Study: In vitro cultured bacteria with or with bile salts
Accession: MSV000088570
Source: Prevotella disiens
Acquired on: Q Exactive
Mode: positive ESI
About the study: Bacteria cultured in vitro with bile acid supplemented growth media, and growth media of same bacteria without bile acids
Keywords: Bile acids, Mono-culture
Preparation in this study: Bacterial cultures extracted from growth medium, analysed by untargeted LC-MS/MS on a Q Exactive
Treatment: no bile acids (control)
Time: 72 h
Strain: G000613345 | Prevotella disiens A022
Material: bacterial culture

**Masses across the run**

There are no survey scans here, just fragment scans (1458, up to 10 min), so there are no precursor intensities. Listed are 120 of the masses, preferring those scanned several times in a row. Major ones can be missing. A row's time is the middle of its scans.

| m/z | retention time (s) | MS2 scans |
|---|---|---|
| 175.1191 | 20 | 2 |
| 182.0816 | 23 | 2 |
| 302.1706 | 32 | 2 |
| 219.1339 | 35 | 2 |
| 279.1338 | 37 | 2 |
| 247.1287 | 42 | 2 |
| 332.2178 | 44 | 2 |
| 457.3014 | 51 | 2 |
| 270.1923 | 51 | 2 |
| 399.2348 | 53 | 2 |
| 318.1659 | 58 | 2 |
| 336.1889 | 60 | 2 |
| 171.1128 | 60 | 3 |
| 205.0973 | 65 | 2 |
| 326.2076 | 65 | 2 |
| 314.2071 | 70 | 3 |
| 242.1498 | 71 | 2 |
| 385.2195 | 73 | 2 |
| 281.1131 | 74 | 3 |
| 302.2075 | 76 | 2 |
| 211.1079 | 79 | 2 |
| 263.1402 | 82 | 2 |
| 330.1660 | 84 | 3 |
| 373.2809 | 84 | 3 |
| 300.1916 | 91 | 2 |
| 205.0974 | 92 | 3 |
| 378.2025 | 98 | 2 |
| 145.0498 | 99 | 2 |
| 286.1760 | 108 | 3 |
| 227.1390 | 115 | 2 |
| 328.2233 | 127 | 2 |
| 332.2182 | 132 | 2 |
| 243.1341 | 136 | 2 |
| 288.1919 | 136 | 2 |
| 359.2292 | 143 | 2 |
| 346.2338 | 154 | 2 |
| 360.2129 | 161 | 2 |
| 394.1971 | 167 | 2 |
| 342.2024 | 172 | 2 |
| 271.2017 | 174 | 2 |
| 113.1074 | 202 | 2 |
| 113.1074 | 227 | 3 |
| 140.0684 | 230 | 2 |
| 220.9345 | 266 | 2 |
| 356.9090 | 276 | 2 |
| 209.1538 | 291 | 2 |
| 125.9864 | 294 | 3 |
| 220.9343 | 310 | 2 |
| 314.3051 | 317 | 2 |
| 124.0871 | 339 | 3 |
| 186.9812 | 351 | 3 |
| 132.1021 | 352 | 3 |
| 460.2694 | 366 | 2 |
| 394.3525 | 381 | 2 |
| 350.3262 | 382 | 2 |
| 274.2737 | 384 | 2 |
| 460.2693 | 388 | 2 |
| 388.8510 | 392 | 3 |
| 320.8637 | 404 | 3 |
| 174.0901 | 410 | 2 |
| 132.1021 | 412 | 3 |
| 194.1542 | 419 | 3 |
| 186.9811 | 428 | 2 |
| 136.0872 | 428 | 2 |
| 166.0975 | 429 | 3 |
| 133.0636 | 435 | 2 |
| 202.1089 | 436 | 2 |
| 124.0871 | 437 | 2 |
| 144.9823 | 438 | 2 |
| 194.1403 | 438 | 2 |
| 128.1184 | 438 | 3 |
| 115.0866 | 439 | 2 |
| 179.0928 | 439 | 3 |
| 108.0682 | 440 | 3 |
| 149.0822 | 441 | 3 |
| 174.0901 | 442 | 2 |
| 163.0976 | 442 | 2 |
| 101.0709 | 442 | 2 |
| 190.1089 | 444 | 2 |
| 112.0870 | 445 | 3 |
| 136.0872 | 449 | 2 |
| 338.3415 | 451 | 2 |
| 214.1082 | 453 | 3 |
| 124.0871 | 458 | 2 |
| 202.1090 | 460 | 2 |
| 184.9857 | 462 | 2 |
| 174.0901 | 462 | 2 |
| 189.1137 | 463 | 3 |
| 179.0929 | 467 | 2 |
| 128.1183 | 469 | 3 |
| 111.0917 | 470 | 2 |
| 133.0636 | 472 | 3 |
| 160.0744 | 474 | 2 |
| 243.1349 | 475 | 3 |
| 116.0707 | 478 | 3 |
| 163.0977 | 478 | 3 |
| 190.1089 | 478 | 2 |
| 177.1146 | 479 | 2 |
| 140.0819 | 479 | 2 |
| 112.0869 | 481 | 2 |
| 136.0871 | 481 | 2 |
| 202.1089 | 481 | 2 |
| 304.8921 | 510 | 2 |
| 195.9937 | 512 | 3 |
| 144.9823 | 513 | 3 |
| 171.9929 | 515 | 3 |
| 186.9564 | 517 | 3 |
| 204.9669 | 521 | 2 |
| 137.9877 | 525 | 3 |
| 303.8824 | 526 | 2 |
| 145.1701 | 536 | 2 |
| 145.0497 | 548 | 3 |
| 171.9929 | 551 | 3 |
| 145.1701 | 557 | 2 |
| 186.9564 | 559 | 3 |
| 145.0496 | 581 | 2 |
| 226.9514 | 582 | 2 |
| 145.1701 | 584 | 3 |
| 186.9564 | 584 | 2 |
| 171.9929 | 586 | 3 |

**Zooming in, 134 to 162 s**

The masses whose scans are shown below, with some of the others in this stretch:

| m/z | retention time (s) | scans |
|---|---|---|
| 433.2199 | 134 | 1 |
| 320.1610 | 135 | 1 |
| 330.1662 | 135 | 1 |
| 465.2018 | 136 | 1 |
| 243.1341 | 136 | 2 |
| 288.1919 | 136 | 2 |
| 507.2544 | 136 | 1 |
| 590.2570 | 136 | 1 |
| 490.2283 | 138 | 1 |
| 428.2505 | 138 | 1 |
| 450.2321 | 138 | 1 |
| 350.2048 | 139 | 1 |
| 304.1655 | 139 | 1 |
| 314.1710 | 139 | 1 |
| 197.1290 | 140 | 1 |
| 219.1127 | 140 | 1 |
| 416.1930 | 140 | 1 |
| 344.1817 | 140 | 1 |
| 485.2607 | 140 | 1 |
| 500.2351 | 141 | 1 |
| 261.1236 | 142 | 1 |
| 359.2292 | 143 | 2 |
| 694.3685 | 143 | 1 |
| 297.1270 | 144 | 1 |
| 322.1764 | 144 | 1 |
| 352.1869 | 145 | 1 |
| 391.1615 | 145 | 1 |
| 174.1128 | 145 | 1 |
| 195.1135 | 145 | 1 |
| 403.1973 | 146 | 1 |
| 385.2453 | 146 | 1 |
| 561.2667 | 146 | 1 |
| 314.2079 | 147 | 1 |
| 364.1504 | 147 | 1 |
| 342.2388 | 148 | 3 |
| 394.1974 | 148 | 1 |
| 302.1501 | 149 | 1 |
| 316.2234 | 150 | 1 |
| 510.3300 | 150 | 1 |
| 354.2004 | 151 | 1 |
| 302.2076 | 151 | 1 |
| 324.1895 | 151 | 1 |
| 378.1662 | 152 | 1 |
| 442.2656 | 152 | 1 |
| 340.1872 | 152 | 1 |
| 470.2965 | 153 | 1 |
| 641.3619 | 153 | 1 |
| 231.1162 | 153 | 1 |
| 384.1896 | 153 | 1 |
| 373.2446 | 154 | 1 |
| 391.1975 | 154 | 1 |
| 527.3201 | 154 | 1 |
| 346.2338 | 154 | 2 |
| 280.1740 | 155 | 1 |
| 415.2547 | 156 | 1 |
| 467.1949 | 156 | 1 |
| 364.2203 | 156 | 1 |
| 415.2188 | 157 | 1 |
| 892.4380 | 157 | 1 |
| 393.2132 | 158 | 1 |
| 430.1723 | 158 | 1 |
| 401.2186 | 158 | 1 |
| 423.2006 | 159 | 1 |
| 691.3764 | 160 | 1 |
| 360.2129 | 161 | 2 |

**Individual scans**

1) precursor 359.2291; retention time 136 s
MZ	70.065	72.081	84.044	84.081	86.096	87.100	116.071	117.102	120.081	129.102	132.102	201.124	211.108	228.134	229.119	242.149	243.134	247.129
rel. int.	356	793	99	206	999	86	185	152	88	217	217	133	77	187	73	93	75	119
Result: [M+H]+ of C16H30N4O5; a weak lead is Leu-Gln-Val, CC(C)CC(N)C(=O)NC(CCC(N)=O)C(=O)NC(C(=O)O)C(C)C or something close to it. A better scan would help confirm this. Confidence 0.51.
Chance of each structure for C16H30N4O5 [M+H]+: Leu-Gln-Val, CC(C)CC(N)C(=O)NC(CCC(N)=O)C(=O)NC(C(=O)O)C(C)C 0.07; Val-Gln-Ile, CCC(C)C(NC(=O)C(CCC(N)=O)NC(=O)C(N)C(C)C)C(=O)O 0.05; Val-Gln-Leu, CC(C)CC(NC(=O)C(CCC(N)=O)NC(=O)C(N)C(C)C)C(=O)O 0.04; other 0.84

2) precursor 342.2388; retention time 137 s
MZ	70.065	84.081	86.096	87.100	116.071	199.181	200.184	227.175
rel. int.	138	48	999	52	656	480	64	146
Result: [M+H]+ of C17H31N3O4; a weak lead is Ile-Ile-Pro, CCC(C)C(N)C(=O)NC(C(=O)N1CCCC1C(=O)O)C(C)CC or something close to it. Confidence 0.53. Class: Carboxylic acids and derivatives.
Chance of each structure for C17H31N3O4 [M+H]+: Ile-Ile-Pro, CCC(C)C(N)C(=O)NC(C(=O)N1CCCC1C(=O)O)C(C)CC 0.25; Ile-Leu-Pro, CCC(C)C(N)C(=O)NC(CC(C)C)C(=O)N1CCCC1C(=O)O 0.08; Leu-Ile-Pro, CCC(C)C(NC(=O)C(N)CC(C)C)C(=O)N1CCCC1C(=O)O 0.05; Leu-Leu-Pro, CC(C)CC(N)C(=O)NC(CC(C)C)C(=O)N1CCCC1C(=O)O 0.05; other 0.57

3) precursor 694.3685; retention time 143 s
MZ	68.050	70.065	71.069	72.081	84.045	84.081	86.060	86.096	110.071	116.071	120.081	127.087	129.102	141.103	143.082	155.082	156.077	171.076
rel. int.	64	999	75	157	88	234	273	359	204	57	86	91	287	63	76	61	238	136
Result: Low-mass fragments fit 156.077 C6H10N3O2+, 129.102 C6H13N2O+, 86.096 C5H12N+, 86.060 C4H8NO+, 70.065 C4H8N+. Commonly read as 86.096 (leucine or isoleucine immonium), 70.065 (proline immonium), though other structures fit.

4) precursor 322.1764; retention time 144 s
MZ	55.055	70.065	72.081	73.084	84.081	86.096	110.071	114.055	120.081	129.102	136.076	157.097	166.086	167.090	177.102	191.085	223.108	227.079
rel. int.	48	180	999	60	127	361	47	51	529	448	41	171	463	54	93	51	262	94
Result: Fragment formulas: 166.086 C9H12NO2+, 129.102 C6H13N2O+, 120.081 C8H10N+, 72.081 C4H10N+. [M+H]+ of C16H23N3O4; a weak lead is Val-Gly-Phe, CC(C)C(N)C(=O)NCC(=O)NC(Cc1ccccc1)C(=O)O or something close to it. Confidence 0.65. Class: Polypeptides.

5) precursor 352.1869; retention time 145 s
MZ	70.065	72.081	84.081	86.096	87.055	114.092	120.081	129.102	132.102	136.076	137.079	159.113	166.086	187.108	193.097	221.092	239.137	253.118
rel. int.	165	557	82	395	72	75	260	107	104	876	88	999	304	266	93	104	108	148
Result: [M+H]+ of C17H25N3O5; a weak lead is Val-Ser-Phe, CC(C)C(N)C(=O)NC(CO)C(=O)NC(Cc1ccccc1)C(=O)O or something close to it. Confidence 0.70. Class: Polypeptides.

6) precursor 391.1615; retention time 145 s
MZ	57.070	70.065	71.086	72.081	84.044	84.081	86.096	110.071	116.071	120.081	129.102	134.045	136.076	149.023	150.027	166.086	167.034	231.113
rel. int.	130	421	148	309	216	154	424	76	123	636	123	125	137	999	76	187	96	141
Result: Assigned ions: 149.023 C8H5O3+, 120.081 C8H10N+, 86.096 C5H12N+, 70.065 C4H8N+. Tentative composition C18H23N4O6+. Confidence 0.76.

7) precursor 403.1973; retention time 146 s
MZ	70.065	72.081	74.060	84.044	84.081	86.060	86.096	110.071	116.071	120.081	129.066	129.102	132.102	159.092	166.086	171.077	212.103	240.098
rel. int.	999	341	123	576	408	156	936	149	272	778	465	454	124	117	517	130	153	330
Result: Tentative composition C20H27N4O5+. Confidence 0.70.

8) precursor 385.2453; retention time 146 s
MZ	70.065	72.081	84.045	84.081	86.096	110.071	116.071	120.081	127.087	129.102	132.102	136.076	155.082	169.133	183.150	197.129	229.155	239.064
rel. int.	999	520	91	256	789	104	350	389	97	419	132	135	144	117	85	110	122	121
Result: Fragments: 86.096 C5H12N+, 70.065 C4H8N+. Ion C18H33N4O5+, likely [M+H]+ of C18H32N4O5; structure open. Confidence 0.83.

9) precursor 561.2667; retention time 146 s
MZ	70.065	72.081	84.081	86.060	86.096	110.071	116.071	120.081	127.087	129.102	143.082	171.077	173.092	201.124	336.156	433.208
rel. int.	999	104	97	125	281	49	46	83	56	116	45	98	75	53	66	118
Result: Ion C26H37N6O8+, likely [M+H]+ of C26H36N6O8; structure open. Confidence 0.77. Class: Polypeptides.

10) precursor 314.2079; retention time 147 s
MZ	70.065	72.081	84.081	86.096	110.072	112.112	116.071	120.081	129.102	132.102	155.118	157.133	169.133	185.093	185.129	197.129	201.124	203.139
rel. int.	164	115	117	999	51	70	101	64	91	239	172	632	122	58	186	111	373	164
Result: Tentative composition C15H28N3O4+. This ion alone may not settle the call. Confidence 0.83.

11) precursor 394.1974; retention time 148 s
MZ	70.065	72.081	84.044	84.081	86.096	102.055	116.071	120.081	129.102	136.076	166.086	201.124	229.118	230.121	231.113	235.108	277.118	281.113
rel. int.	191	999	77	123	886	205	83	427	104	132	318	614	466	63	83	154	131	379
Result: Ion C19H28N3O6+, likely [M+H]+ of C19H27N3O6; structure open. Confidence 0.97.
Chance of each structure for C19H27N3O6 [M+H]+: Ile-Asp-Phe, CCC(C)C(N)C(=O)NC(CC(=O)O)C(=O)NC(Cc1ccccc1)C(=O)O 0.16; other 0.84

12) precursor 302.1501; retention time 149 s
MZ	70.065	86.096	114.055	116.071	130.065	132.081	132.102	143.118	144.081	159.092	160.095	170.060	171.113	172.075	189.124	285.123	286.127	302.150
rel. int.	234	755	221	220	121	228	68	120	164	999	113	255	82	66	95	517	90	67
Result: Likely trp-pro, NC(Cc1c[nH]c2ccccc12)C(=O)N1CCCC1C(=O)O or a close isomer (C16H19N3O3, [M+H]+). Confidence 0.78. Class: Carboxylic acids and derivatives.

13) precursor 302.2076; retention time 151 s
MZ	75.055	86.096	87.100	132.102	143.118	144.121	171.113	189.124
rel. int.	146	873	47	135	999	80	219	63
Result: Ion C14H28N3O4+, likely [M+H]+ of C14H27N3O4; structure open. Confidence 0.99.
Chance of each structure for C14H27N3O4 [M+H]+: Gly-Ile-Ile, CCC(C)C(NC(=O)C(NC(=O)CN)C(C)CC)C(=O)O 0.17; Gly-Leu-Ile, CCC(C)C(NC(=O)C(CC(C)C)NC(=O)CN)C(=O)O 0.05; Gly-Ile-Leu, CCC(C)C(NC(=O)CN)C(=O)NC(CC(C)C)C(=O)O 0.04; other 0.74

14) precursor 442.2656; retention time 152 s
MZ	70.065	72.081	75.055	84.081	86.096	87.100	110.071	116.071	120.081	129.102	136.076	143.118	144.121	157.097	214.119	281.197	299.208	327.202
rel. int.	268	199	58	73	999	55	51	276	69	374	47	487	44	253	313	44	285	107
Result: Assigned product ions: 299.208 C14H27N4O3+, 214.119 C9H16N3O3+, 143.118 C7H15N2O+, 129.102 C6H13N2O+, 116.071 C5H10NO2+, 86.096 C5H12N+. Ion C20H36N5O6+, likely [M+H]+ of C20H35N5O6; structure open. Confidence 0.91.

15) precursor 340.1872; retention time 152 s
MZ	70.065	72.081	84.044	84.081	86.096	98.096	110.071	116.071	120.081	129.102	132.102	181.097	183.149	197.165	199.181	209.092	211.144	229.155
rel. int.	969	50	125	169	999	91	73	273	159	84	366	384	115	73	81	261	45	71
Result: Fragments: 181.097 C9H13N2O2+, 132.102 C6H14NO2+, 86.096 C5H12N+, 70.065 C4H8N+. Ion C16H26N3O5+, likely [M+H]+ of C16H25N3O5; structure open. Confidence 0.76.
Chance of each structure for C16H25N3O5 [M+H]+: CCC(C)C(NC(=O)C1CCC(=O)N1)C(=O)N1CCCC1C(=O)O 0.06; CC(C)CC(NC(=O)C1CCCN1C(=O)C1CCC(=O)N1)C(=O)O (in silico) 0.03; CCC(C)C(NC(=O)C1CCCN1C(=O)C1CCC(=O)N1)C(=O)O (in silico) 0.03; other 0.88

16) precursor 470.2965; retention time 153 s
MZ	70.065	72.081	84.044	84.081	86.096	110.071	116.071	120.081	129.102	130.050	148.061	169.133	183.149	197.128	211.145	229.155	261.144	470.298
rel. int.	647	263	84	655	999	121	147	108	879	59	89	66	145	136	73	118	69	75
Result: Low-mass fragments fit 129.102 C6H13N2O+, 86.096 C5H12N+, 84.081 C5H10N+, 72.081 C4H10N+, 70.065 C4H8N+. Commonly read as 86.096 (leucine or isoleucine immonium), 84.081 (lysine or pipecolate immonium), 70.065 (proline immonium), though other structures fit.

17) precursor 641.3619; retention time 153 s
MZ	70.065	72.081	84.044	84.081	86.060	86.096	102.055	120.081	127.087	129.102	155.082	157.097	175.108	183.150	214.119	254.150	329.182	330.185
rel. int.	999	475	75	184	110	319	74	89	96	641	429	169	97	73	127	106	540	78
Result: Low-mass fragments fit 155.082 C7H11N2O2+, 129.102 C6H13N2O+, 86.096 C5H12N+, 72.081 C4H10N+, 70.065 C4H8N+. Commonly read as 86.096 (leucine or isoleucine immonium), 70.065 (proline immonium), though other structures fit.

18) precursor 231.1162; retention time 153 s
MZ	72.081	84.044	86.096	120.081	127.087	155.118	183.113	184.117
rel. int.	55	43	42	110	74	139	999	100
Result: Likely 3-(2-methylsulfanylethyl)-6-propan-2-ylpiperazine-2,5-dione, CSCCC1NC(=O)C(C(C)C)NC1=O or a close isomer (C10H18N2O2S, [M+H]+). Confidence 0.72. Class: Carboximidic acids and derivatives.

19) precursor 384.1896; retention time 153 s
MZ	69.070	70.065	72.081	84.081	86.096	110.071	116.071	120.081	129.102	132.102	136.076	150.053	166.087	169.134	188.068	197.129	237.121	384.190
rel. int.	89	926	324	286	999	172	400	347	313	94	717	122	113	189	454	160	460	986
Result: Ion C16H31KN3O5+, likely [M+K]+ of C16H31N3O5; structure open. This ion alone may not settle the call. Confidence 0.77.

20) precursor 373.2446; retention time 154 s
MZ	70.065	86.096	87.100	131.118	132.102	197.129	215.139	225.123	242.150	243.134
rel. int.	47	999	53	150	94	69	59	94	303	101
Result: [M+H]+ of C17H32N4O5; a weak lead is Gln-Leu-Ile, CCC(C)C(NC(=O)C(CC(C)C)NC(=O)C(N)CCC(N)=O)C(=O)O or something close to it. Confidence 0.51. Class: Carboxylic acids and derivatives.

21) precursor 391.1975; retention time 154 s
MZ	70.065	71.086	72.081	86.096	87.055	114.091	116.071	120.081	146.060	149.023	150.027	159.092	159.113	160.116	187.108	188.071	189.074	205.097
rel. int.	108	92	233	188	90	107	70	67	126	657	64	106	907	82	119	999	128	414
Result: Assigned ions: 205.097 C11H13N2O2+, 188.071 C11H10NO2+, 159.113 C7H15N2O2+, 149.023 C8H5O3+. Ion C19H27N4O5+, likely [M+H]+ of C19H26N4O5; structure open. Confidence 0.98.
Chance of each structure for C19H26N4O5 [M+H]+: CC(C)C(N)C(=O)NC(CO)C(=O)NC(Cc1c[nH]c2ccccc12)C(=O)O 0.21; CC(C)C(NC(=O)C(N)CO)C(=O)NC(Cc1c[nH]c2ccccc12)C(=O)O 0.03; other 0.76

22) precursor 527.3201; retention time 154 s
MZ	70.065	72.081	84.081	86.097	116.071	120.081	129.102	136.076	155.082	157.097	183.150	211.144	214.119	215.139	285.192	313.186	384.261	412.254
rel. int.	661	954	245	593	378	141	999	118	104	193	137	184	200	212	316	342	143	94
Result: Ion C24H43N6O7+, likely [M+H]+ of C24H42N6O7; structure open. A better scan would help confirm this. Confidence 0.71.

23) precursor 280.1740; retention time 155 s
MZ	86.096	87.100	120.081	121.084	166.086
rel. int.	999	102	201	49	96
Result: Tentative composition C15H23N2O3+. The selected precursor is its M+1 isotope peak. Confidence 0.52.

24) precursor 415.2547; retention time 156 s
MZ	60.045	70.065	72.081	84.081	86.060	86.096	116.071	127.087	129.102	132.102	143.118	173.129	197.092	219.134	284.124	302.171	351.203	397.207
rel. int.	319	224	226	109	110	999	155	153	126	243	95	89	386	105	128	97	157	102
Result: Ion C19H35N4O6+, likely [M+H]+ of C19H34N4O6; structure open. Confidence 0.73.

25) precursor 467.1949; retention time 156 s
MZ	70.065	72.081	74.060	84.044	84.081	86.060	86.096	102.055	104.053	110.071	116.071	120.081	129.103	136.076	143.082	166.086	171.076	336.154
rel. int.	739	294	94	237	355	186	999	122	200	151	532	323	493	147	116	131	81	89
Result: Low-mass fragments fit 129.103 C6H13N2O+, 116.071 C5H10NO2+, 86.096 C5H12N+, 84.081 C5H10N+, 70.065 C4H8N+. Commonly read as 86.096 (leucine or isoleucine immonium), 84.081 (lysine or pipecolate immonium), 70.065 (proline immonium), though other structures fit.

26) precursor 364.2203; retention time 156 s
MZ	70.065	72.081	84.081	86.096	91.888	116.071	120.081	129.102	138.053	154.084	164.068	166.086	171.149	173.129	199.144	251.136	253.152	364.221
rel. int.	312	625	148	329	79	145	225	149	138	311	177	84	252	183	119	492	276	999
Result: Low-mass fragments fit 171.149 C9H19N2O+, 120.081 C8H10N+, 86.096 C5H12N+, 72.081 C4H10N+, 70.065 C4H8N+. Commonly read as 120.081 (phenylalanine immonium), 86.096 (leucine or isoleucine immonium), 70.065 (proline immonium), though other structures fit.

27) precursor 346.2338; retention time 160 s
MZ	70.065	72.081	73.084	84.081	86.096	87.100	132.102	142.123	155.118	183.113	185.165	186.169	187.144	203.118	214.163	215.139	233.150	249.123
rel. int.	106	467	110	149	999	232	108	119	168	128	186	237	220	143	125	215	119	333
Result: Elutes with scan 19, and the two masses fit one molecule, C16H31N3O5, as [M+K]+ there and [M+H]+ here. [M+H]+ of C16H31N3O5; a weak lead is Thr-Leu-Ile, CCC(C)C(NC(=O)C(CC(C)C)NC(=O)C(N)C(C)O)C(=O)O or something close to it. Confidence 0.51.

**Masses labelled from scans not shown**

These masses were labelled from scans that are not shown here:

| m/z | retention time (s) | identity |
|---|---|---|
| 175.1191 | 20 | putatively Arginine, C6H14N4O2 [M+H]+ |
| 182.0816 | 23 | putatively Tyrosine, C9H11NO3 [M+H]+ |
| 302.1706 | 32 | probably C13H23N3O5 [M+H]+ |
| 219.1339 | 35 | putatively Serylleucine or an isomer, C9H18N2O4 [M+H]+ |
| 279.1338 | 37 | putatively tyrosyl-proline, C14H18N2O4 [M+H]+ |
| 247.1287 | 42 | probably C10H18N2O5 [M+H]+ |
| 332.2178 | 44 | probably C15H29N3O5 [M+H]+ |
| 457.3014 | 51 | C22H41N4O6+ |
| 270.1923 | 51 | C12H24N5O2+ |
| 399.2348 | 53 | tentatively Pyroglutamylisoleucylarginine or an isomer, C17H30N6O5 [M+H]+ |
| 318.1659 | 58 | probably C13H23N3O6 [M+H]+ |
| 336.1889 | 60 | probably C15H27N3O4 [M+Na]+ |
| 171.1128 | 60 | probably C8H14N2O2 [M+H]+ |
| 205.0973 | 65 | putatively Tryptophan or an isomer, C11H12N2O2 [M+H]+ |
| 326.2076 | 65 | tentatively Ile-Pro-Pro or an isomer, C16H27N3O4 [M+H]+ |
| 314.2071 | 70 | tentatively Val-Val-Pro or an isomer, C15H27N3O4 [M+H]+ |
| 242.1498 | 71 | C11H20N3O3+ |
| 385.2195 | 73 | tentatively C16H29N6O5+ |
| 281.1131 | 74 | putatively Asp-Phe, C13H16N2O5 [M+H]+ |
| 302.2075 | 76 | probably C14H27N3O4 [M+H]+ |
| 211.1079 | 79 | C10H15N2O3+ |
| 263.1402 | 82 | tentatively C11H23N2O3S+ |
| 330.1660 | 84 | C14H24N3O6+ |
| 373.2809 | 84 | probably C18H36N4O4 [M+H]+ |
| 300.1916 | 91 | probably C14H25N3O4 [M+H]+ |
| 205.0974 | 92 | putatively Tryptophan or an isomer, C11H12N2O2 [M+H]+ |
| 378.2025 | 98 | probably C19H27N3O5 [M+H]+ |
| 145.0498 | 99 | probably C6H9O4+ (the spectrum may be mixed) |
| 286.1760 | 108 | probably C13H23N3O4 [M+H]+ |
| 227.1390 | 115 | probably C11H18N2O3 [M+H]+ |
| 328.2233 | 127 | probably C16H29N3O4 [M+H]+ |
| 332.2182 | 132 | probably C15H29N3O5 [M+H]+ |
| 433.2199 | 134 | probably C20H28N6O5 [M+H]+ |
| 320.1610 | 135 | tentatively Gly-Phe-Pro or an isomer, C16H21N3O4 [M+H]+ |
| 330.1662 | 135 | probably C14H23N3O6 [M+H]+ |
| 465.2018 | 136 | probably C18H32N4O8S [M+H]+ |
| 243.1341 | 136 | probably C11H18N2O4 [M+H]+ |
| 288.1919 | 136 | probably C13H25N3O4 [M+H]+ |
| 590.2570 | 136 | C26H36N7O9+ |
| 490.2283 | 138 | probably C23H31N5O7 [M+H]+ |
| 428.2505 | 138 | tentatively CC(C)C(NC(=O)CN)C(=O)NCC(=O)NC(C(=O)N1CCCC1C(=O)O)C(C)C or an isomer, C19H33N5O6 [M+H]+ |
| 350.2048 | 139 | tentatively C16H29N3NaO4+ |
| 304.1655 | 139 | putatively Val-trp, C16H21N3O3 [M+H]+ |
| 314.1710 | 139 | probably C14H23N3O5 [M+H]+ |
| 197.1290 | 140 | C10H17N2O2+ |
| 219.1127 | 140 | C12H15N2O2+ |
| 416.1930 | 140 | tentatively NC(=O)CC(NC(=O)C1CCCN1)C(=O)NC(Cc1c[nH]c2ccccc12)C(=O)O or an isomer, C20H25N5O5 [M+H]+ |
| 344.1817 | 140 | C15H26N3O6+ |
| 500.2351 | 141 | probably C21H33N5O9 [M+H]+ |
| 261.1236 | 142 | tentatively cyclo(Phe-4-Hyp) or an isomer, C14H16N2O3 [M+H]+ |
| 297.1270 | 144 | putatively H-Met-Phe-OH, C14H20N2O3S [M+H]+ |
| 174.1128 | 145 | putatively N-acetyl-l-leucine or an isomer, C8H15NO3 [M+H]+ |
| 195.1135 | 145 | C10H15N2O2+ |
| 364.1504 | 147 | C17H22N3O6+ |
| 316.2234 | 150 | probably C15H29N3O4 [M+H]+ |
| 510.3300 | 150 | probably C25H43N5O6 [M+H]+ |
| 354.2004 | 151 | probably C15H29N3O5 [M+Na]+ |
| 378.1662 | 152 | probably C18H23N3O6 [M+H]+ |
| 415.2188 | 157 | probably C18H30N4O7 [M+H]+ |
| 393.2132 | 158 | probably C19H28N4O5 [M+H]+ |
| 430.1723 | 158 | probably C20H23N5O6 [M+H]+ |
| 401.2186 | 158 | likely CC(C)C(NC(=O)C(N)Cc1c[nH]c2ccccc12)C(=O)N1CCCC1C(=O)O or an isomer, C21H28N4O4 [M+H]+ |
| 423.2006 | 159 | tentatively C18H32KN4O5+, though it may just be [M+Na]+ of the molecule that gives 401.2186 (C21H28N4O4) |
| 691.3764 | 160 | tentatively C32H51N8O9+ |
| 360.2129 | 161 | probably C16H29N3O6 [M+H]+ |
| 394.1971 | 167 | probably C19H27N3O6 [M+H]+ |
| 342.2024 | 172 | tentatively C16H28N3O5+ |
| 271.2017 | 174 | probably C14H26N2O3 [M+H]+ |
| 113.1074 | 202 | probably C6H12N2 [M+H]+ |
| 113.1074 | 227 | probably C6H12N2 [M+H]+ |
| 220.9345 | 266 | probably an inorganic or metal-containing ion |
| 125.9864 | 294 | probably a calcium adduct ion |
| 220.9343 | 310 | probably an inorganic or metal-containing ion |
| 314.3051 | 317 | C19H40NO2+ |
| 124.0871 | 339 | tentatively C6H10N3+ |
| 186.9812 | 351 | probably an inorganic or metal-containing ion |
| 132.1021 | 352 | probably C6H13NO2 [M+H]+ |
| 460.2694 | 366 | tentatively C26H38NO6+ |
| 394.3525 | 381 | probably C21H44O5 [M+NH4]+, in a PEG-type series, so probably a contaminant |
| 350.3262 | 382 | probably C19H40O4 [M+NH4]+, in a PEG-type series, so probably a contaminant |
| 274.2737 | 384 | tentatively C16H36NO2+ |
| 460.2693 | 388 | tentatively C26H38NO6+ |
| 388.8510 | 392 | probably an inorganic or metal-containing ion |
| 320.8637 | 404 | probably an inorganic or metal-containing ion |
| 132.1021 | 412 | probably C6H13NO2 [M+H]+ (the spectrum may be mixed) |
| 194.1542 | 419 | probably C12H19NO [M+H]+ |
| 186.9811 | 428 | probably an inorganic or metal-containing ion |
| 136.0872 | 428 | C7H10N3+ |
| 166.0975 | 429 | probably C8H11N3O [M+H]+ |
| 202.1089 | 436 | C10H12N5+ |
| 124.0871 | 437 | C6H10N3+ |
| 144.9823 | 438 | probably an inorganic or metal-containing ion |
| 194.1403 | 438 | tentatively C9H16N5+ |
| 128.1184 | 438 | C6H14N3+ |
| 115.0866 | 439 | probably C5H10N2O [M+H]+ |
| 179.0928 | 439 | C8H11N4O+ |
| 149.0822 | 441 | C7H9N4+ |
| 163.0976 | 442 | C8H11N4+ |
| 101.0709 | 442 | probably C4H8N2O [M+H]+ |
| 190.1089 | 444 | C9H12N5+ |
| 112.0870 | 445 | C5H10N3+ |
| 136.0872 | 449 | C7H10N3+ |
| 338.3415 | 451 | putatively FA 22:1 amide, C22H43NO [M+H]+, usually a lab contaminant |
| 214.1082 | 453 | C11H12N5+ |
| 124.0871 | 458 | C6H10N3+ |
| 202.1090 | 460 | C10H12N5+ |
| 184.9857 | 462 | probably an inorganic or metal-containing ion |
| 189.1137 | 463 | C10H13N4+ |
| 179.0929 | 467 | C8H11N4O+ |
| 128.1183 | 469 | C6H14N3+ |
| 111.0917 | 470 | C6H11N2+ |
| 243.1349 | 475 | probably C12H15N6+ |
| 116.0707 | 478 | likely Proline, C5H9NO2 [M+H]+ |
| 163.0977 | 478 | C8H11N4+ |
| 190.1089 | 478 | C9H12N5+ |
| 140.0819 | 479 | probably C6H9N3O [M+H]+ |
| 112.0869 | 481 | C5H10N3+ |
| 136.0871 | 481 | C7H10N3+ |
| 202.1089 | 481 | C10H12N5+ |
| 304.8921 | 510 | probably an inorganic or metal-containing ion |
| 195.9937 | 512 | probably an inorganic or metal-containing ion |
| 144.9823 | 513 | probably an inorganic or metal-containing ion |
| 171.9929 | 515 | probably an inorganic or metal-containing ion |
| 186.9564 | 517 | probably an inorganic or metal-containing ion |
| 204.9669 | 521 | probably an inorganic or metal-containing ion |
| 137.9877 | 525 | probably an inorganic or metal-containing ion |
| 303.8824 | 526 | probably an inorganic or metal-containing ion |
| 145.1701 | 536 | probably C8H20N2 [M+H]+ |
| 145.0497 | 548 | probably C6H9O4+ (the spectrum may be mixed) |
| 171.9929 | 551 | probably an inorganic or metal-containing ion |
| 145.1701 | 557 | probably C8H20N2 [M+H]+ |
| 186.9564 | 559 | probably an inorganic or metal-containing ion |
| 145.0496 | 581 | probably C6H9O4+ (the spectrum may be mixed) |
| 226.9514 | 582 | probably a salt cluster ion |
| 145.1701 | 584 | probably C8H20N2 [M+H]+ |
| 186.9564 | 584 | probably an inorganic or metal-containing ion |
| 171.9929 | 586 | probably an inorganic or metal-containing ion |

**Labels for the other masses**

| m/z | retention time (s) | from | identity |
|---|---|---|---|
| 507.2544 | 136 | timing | probably [M+NH4]+ of the molecule that gives 490.2283 (C23H31N5O7) |
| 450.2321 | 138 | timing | probably [M+Na]+ of the molecule that gives 428.2505 (C19H33N5O6) |
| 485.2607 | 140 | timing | probably [2M+H]+ of the molecule that gives 243.1341 (C11H18N2O4) |
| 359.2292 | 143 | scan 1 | tentatively Leu-Gln-Val or an isomer, C16H30N4O5 [M+H]+ |
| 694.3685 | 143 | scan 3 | unlabelled |
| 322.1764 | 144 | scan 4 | tentatively Val-Gly-Phe or an isomer, C16H23N3O4 [M+H]+ |
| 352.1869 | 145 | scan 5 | tentatively Val-Ser-Phe or an isomer, C17H25N3O5 [M+H]+ |
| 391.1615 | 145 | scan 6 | tentatively C18H23N4O6+ |
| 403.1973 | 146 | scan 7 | tentatively C20H27N4O5+ |
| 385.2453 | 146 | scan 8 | probably C18H32N4O5 [M+H]+ |
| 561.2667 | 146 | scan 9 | probably C26H36N6O8 [M+H]+ |
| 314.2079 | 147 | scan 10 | tentatively C15H28N3O4+ |
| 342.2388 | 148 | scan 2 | tentatively Ile-Ile-Pro or an isomer, C17H31N3O4 [M+H]+ |
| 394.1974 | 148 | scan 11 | probably C19H27N3O6 [M+H]+ |
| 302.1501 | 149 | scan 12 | likely trp-pro or an isomer, C16H19N3O3 [M+H]+ |
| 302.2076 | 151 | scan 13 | probably C14H27N3O4 [M+H]+ |
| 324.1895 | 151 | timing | probably [M+Na]+ of the molecule that gives 302.2076 (C14H27N3O4) |
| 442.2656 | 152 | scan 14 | probably C20H35N5O6 [M+H]+ |
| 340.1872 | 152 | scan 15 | probably C16H25N3O5 [M+H]+ |
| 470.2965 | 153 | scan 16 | unlabelled |
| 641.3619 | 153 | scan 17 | unlabelled |
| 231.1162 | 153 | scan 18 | likely 3-(2-methylsulfanylethyl)-6-propan-2-ylpiperazine-2,5-dione or an isomer, C10H18N2O2S [M+H]+ |
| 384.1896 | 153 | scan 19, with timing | probably [M+K]+ of the molecule that gives 346.2338 (tentatively Thr-Leu-Ile or an isomer) |
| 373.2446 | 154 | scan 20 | tentatively Gln-Leu-Ile or an isomer, C17H32N4O5 [M+H]+ |
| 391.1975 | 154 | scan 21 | probably C19H26N4O5 [M+H]+ |
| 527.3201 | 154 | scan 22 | probably C24H42N6O7 [M+H]+ |
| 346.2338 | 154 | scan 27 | tentatively Thr-Leu-Ile or an isomer, C16H31N3O5 [M+H]+ |
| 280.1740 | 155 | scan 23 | perhaps an isotope peak of C15H23N2O3+ |
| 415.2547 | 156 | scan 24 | probably C19H34N4O6 [M+H]+ |
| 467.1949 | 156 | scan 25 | unlabelled |
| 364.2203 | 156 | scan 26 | unlabelled |
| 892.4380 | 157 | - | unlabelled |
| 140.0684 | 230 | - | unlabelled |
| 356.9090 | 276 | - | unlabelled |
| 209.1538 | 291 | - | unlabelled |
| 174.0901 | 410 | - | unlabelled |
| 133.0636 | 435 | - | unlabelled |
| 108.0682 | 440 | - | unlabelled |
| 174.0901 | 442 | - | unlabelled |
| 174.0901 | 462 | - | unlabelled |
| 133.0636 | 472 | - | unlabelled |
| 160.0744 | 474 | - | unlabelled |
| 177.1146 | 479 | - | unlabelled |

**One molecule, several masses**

- At 136 s, 2 masses probably come from one molecule, C11H18N2O4: 243.1341 [M+H]+ and 485.2607 [2M+H]+.
- At 138 s, 2 masses probably come from one molecule, C23H31N5O7: 490.2283 [M+H]+ and 507.2544 [M+NH4]+.
- At 138 s, 2 masses probably come from one molecule, tentatively CC(C)C(NC(=O)CN)C(=O)NCC(=O)NC(C(=O)N1CCCC1C(=O)O)C(C)C or an isomer (C19H33N5O6): 428.2505 [M+H]+ and 450.2321 [M+Na]+.
- At 151 s, 2 masses probably come from one molecule, C14H27N3O4: 302.2076 [M+H]+ and 324.1895 [M+Na]+.
- At 154 s, 2 masses probably come from one molecule, tentatively Thr-Leu-Ile or an isomer (C16H31N3O5): 346.2338 [M+H]+ and 384.1896 [M+K]+.